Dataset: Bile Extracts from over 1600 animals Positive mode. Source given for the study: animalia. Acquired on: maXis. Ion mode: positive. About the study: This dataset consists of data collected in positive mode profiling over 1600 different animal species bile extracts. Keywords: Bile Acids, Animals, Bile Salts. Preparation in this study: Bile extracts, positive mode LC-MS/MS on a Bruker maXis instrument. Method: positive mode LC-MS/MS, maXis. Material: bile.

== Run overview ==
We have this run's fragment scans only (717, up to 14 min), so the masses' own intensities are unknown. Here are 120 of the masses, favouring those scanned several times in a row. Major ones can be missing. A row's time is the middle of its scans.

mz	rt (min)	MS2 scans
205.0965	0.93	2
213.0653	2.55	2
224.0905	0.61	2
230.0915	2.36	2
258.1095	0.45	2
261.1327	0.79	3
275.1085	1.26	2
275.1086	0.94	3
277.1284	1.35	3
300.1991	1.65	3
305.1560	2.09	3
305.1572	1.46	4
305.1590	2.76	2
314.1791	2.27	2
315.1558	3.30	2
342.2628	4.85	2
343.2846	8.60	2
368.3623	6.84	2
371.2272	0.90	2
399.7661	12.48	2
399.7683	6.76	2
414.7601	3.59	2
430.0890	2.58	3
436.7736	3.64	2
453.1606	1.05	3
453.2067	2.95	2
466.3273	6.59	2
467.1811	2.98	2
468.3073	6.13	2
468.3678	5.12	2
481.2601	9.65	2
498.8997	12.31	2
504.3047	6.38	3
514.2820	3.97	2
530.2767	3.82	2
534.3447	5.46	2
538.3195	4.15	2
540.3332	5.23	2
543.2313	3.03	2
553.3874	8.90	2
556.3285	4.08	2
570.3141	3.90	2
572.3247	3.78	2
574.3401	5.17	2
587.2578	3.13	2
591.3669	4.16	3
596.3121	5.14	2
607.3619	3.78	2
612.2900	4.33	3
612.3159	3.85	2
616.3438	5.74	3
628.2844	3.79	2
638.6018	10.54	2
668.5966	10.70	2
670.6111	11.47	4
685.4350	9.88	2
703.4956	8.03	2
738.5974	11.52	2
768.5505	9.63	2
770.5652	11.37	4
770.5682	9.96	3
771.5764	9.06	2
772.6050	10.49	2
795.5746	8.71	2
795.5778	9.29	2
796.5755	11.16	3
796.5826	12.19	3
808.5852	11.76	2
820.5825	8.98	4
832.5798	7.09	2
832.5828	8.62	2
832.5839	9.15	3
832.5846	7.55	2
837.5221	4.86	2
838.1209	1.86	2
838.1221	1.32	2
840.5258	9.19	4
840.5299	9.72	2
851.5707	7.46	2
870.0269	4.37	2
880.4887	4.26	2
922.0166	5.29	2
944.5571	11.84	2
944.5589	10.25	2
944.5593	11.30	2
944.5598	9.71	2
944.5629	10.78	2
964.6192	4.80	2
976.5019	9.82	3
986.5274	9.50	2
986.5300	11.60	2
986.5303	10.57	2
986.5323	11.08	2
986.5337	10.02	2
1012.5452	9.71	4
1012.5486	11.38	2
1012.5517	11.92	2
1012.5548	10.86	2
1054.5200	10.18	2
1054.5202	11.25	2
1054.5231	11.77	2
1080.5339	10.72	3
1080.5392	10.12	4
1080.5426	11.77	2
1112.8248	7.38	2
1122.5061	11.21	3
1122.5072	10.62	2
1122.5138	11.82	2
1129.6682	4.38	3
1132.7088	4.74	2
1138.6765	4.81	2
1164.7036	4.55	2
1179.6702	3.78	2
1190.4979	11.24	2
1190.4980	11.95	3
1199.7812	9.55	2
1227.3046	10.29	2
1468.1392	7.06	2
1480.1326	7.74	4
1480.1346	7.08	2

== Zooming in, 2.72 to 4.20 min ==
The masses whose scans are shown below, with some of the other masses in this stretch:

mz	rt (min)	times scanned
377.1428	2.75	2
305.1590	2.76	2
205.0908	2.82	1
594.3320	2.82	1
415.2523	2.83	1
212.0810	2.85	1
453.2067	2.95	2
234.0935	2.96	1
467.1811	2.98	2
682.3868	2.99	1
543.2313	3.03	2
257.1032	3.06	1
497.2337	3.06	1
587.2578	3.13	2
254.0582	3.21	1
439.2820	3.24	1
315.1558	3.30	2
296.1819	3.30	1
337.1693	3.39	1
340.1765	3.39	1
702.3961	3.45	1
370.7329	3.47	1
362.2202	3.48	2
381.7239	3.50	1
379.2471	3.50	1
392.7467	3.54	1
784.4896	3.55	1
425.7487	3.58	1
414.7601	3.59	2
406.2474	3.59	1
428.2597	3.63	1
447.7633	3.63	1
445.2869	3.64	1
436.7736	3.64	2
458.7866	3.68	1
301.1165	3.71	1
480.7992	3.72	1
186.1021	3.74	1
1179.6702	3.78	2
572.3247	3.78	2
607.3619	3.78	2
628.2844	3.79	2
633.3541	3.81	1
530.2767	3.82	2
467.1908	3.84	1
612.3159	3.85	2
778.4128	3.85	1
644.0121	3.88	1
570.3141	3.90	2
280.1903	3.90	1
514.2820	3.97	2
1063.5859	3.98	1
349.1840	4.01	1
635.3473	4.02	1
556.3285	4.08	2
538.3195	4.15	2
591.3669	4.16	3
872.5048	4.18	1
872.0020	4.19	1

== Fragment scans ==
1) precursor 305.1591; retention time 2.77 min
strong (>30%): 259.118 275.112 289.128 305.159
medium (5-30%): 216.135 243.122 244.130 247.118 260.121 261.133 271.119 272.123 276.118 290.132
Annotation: Ion C15H21N4O3+, likely [M+H]+ of C15H20N4O3; structure open.
Ranked candidates for C15H20N4O3 [M+H]+:
0.20 COc1cc(Cc2c(C)nc(N)nc2N)cc(OC)c1OC
0.06 COc1cc(Nc2cc(N(C)C)ncn2)cc(OC)c1OC
0.06 CNc1ncc(Cc2cc(OC)c(OC)c(OC)c2)c(N)n1
0.68 none of these
Fragment ions:
243.122 = C13H15N4O+
244.130 = C13H16N4O+•
247.118 = C12H15N4O2+
259.118 = C13H15N4O2+
261.133 = C13H17N4O2+
271.119 = C14H15N4O2+
275.112 = C13H15N4O3+
289.128 = C14H17N4O3+
305.159 = precursor

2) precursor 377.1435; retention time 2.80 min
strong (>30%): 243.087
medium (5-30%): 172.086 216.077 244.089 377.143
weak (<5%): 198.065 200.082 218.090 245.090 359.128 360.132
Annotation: C17H20N4O6, seen as [M+H]+. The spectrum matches Riboflavin, Cc1cc2nc3c(=O)[nH]c(=O)nc-3n(CC(O)C(O)C(O)CO)c2cc1C (MSI level 2).
Fragment ions:
172.086 = C10H10N3+
198.065 = C11H8N3O+
243.087 = C12H11N4O2+
377.143 = precursor

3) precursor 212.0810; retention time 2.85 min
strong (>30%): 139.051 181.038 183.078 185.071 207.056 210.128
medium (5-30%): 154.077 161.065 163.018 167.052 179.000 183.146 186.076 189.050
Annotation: Best ion formula, uncertain: C12H10N3O+.

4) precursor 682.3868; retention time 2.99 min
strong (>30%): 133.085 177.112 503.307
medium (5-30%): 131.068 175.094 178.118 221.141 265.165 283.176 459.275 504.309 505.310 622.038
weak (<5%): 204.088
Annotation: Composition C28H60NO17+; not identified further. Class: Organooxygen compounds.
Fragment ions:
133.085 = C6H13O3+
177.112 = C8H17O4+
221.141 = C13H19NO2+•
265.165 = C12H25O6+

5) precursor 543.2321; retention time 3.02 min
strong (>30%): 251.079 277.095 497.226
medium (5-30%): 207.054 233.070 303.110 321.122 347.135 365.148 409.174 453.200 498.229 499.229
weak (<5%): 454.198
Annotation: Losses from the precursor: CH2O2 to 497.226. Ranked ion formulas (unconfirmed): C28H35N2O9+, score 0.81. If right, neutral C28H34N2O9, [M+H]+. Under C28H35N2O9+: fragments: 497.226 C27H33N2O7+, 453.200 C25H29N2O6+, 409.174 C23H25N2O5+, 365.148 C21H21N2O4+, 321.122 C19H17N2O3+, 233.070 C15H9N2O+, 207.054 C13H7N2O+.

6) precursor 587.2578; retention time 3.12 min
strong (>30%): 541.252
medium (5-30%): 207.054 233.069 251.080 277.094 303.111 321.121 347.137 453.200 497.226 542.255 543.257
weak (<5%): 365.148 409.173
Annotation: Losses from the precursor: CH2O2 to 541.252. Ranked ion formulas (unconfirmed): C30H39N2O10+, score 0.77. If right, neutral C30H38N2O10, [M+H]+. Under C30H39N2O10+: assigned ions: 541.252 C29H37N2O8+, 497.226 C27H33N2O7+, 453.200 C25H29N2O6+, 365.148 C21H21N2O4+, 347.137 C21H19N2O3+, 303.111 C19H15N2O2+, 251.080 C15H11N2O2+, 233.069 C15H9N2O+, 207.054 C13H7N2O+.

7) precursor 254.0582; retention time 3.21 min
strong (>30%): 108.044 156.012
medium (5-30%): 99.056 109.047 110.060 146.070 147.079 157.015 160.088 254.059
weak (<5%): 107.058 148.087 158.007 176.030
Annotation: Ion C10H12N3O3S+, likely [M+H]+ of C10H11N3O3S; structure open. Class: Benzene and substituted derivatives.
Fragment ions:
108.044 = C6H6NO+
110.060 = C6H8NO+
146.070 = C8H8N3+
147.079 = C8H9N3+•
148.087 = C8H10N3+
156.012 = C6H6NO2S+
254.059 = precursor

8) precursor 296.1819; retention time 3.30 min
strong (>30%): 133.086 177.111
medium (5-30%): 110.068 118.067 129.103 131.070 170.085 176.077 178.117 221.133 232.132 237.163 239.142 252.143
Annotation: Best ion formula, uncertain: C14H27NNaO4+.

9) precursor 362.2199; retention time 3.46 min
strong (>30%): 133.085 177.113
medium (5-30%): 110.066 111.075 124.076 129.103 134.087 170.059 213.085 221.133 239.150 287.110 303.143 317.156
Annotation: By mass alone: 133.085 C6H13O3+. Possible markers: 133.085 (polyethylene glycol unit).

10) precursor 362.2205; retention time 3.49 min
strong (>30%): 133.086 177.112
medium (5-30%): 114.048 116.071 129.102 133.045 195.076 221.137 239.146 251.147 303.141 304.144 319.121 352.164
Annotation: By mass alone: 133.086 C6H13O3+, 129.102 C6H13N2O+, 116.071 C5H10NO2+. Possible markers: 133.086 (polyethylene glycol unit).

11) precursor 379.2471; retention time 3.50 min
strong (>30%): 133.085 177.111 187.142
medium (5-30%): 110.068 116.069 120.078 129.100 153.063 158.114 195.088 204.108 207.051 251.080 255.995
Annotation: By mass alone: 133.085 C6H13O3+. Possible markers: 133.085 (polyethylene glycol unit).

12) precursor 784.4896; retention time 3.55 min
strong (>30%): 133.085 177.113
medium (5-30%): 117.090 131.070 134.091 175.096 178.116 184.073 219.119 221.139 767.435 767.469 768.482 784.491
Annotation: Composition C34H74NO18+; not identified further.
Fragment ions:
117.090 = C6H13O2+
131.070 = C6H11O3+
133.085 = C6H13O3+
175.096 = C8H15O4+
177.113 = C11H15NO+•
221.139 = C13H19NO2+•
784.491 = precursor

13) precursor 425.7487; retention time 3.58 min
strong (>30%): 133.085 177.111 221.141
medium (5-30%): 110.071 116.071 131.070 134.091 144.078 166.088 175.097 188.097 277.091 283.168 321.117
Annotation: By mass alone: 131.070 C6H11O3+.

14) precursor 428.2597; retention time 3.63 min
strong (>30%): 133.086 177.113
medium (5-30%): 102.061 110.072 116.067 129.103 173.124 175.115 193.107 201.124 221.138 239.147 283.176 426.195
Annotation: By mass alone: 133.086 C6H13O3+. Possible markers: 133.086 (polyethylene glycol unit).

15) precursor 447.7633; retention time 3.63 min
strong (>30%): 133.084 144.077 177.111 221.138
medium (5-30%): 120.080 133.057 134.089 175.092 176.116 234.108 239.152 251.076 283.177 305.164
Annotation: By mass alone: 120.080 C8H10N+.

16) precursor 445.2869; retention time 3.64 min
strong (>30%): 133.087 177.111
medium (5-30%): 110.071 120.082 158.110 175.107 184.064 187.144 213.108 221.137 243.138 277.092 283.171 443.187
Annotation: By mass alone: 110.071 C5H8N3+.

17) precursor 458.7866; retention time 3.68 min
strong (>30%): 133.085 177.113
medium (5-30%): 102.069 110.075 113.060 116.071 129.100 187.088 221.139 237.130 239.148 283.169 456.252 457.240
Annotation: By mass alone: 113.060 C6H9O2+.

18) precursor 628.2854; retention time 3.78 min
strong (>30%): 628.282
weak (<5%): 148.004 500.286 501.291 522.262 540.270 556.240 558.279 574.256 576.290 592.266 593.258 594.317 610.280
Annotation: Losses from the precursor: 2 H2O to 592.266, 3 H2O to 574.256.

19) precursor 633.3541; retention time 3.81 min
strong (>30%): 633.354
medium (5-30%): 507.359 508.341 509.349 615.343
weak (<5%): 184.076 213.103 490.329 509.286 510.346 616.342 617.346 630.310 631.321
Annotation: Best ion formula, uncertain: C29H50N6NaO8+. Another ion of the same compound would help confirm this.

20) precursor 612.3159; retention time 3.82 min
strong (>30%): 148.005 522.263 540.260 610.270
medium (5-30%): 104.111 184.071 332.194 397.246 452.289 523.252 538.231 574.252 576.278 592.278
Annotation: Composition C29H51NNaO9S+; not identified further. A better scan would help confirm this.

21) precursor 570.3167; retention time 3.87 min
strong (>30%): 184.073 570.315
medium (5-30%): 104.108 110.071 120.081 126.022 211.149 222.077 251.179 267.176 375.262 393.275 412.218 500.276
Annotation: Best ion formula, uncertain: C29H49NO8P+.
Fragment ions:
120.081 = C8H10N+
184.073 = C5H15NO4P+
251.179 = C19H23+
393.275 = C20H42O5P+
500.276 = C25H43NO7P+
570.315 = precursor

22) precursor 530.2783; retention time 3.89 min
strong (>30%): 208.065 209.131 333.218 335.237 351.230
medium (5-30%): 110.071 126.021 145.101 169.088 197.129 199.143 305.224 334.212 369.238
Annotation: Best ion formula, uncertain: C26H44NO8S+. A better scan would help confirm this.
Fragment ions:
126.021 = C2H8NO3S+
145.101 = C11H13+
169.088 = C12H11N+•
209.131 = C16H17+
305.224 = C23H29+
334.212 = C20H30O4+•
335.237 = C24H31O+
351.230 = C24H31O2+

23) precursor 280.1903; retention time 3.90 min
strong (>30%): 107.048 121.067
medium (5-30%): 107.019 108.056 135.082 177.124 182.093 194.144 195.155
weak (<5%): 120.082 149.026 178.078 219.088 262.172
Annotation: Composition C16H26NO3+; not identified further.
Fragment ions:
107.048 = C7H7O+

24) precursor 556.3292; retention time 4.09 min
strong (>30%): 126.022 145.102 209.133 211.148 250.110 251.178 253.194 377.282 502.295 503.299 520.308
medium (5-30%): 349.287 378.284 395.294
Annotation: Composition C29H50NO7S+; not identified further.
Fragment ions:
126.022 = C2H8NO3S+
145.102 = C11H13+
211.148 = C16H19+
250.110 = C10H20NO4S+
251.178 = C19H23+
253.194 = C19H25+
349.287 = C26H37+
377.282 = C27H37O+
395.294 = C27H39O2+
502.295 = C29H44NO4S+
520.308 = C29H46NO5S+

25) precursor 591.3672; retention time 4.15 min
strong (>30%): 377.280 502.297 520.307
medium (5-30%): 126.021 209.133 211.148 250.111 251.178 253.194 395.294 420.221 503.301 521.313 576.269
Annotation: Tentatively CC(CCC(O)C(C)C(=O)NCCS(=O)(=O)O)C1CCC2C3C(O)CC4CC(O)CCC4(C)C3CC(O)C12C or a related isomer (C29H51NO8S, [M+NH4]+). Class: Steroids and steroid derivatives.
Fragment ions:
126.021 = C2H8NO3S+
209.133 = C16H17+
211.148 = C16H19+
250.111 = C10H20NO4S+
253.194 = C19H25+
502.297 = C29H44NO4S+
520.307 = C29H46NO5S+

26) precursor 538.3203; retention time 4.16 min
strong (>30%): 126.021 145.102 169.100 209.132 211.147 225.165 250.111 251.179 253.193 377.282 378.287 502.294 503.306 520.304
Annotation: Comes out with scan 25, and together they fit one molecule, C29H51NO8S, as [M+NH4]+ there and [M+H-2H2O]+ here. So this ion is probably C29H48NO6S+.
Fragment ions:
126.021 = C2H8NO3S+
145.102 = C11H13+
169.100 = C13H13+
209.132 = C16H17+
211.147 = C16H19+
251.179 = C19H23+
253.193 = C19H25+
377.282 = C27H37O+
503.306 = C29H45NO4S+•

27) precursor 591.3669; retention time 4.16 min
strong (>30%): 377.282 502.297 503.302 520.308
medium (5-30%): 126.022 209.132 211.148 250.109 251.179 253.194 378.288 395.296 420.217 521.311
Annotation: Tentatively CC(CCC(O)C(C)C(=O)NCCS(=O)(=O)O)C1CCC2C3C(O)CC4CC(O)CCC4(C)C3CC(O)C12C or a related isomer (C29H51NO8S, [M+NH4]+).
Fragment ions:
126.022 = C2H8NO3S+
211.148 = C16H19+
250.109 = C10H20NO4S+
253.194 = C19H25+
395.296 = C24H43O2S+
502.297 = C29H44NO4S+
520.308 = C29H46NO5S+

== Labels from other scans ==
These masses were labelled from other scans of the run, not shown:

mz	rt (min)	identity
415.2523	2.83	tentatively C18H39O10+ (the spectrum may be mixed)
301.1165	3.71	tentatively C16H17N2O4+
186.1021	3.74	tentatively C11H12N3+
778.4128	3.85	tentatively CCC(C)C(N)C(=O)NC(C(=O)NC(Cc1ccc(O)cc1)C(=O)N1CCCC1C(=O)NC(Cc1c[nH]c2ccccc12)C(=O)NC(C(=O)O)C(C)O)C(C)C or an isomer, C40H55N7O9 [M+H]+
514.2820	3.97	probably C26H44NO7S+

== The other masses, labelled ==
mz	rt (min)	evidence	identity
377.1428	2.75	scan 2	putatively Riboflavin, C17H20N4O6 [M+H]+
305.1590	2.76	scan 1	probably C15H20N4O3 [M+H]+
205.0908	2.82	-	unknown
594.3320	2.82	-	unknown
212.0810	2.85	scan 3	tentatively C12H10N3O+
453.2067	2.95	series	likely a PEG-type polymer or detergent, one of a series with steps of C2H4O
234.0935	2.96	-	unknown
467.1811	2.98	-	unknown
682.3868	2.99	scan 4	C28H60NO17+
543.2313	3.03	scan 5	unknown
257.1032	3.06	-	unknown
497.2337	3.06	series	likely a PEG-type polymer or detergent, one of a series with steps of C2H4O
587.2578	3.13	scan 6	unknown
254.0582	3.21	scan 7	probably C10H11N3O3S [M+H]+
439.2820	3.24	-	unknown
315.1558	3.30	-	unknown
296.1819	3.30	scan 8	tentatively C14H27NNaO4+
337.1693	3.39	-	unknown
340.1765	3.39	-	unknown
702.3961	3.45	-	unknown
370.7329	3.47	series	likely a PEG-type polymer or detergent, one of a series with steps of C2H4O
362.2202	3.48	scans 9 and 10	unknown
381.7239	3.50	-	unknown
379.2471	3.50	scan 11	unknown
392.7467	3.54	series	likely a PEG-type polymer or detergent, one of a series with steps of C2H4O
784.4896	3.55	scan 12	C34H74NO18+
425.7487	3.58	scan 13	unknown
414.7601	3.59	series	likely a PEG-type polymer or detergent, one of a series with steps of C2H4O
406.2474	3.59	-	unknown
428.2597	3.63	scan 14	unknown
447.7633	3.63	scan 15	unknown
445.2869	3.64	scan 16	unknown
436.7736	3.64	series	likely a PEG-type polymer or detergent, one of a series with steps of C2H4O
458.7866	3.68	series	likely a PEG-type polymer or detergent, one of a series with steps of C2H4O
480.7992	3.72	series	likely a PEG-type polymer or detergent, one of a series with steps of C2H4O
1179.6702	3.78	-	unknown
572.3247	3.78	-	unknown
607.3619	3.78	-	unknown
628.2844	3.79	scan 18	unknown
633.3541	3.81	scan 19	tentatively C29H50N6NaO8+
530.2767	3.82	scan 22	tentatively C26H44NO8S+
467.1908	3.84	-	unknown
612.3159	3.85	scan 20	probably C29H51NNaO9S+
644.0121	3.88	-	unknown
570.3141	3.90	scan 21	tentatively C29H49NO8P+
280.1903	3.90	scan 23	C16H26NO3+
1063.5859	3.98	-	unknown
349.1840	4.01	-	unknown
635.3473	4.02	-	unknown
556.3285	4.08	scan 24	C29H50NO7S+
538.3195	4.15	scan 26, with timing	probably [M+H-2H2O]+ of the molecule that gives 591.3669 (C29H51NO8S)
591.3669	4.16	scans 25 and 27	tentatively CC(CCC(O)C(C)C(=O)NCCS(=O)(=O)O)C1CCC2C3C(O)CC4CC(O)CCC4(C)C3CC(O)C12C or an isomer, C29H51NO8S [M+NH4]+
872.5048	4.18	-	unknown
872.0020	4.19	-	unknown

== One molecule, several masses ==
- At 4.16 min, 2 masses probably come from one molecule, tentatively CC(CCC(O)C(C)C(=O)NCCS(=O)(=O)O)C1CCC2C3C(O)CC4CC(O)CCC4(C)C3CC(O)C12C or an isomer (C29H51NO8S): 591.3669 [M+NH4]+ and 538.3195 [M+H-2H2O]+.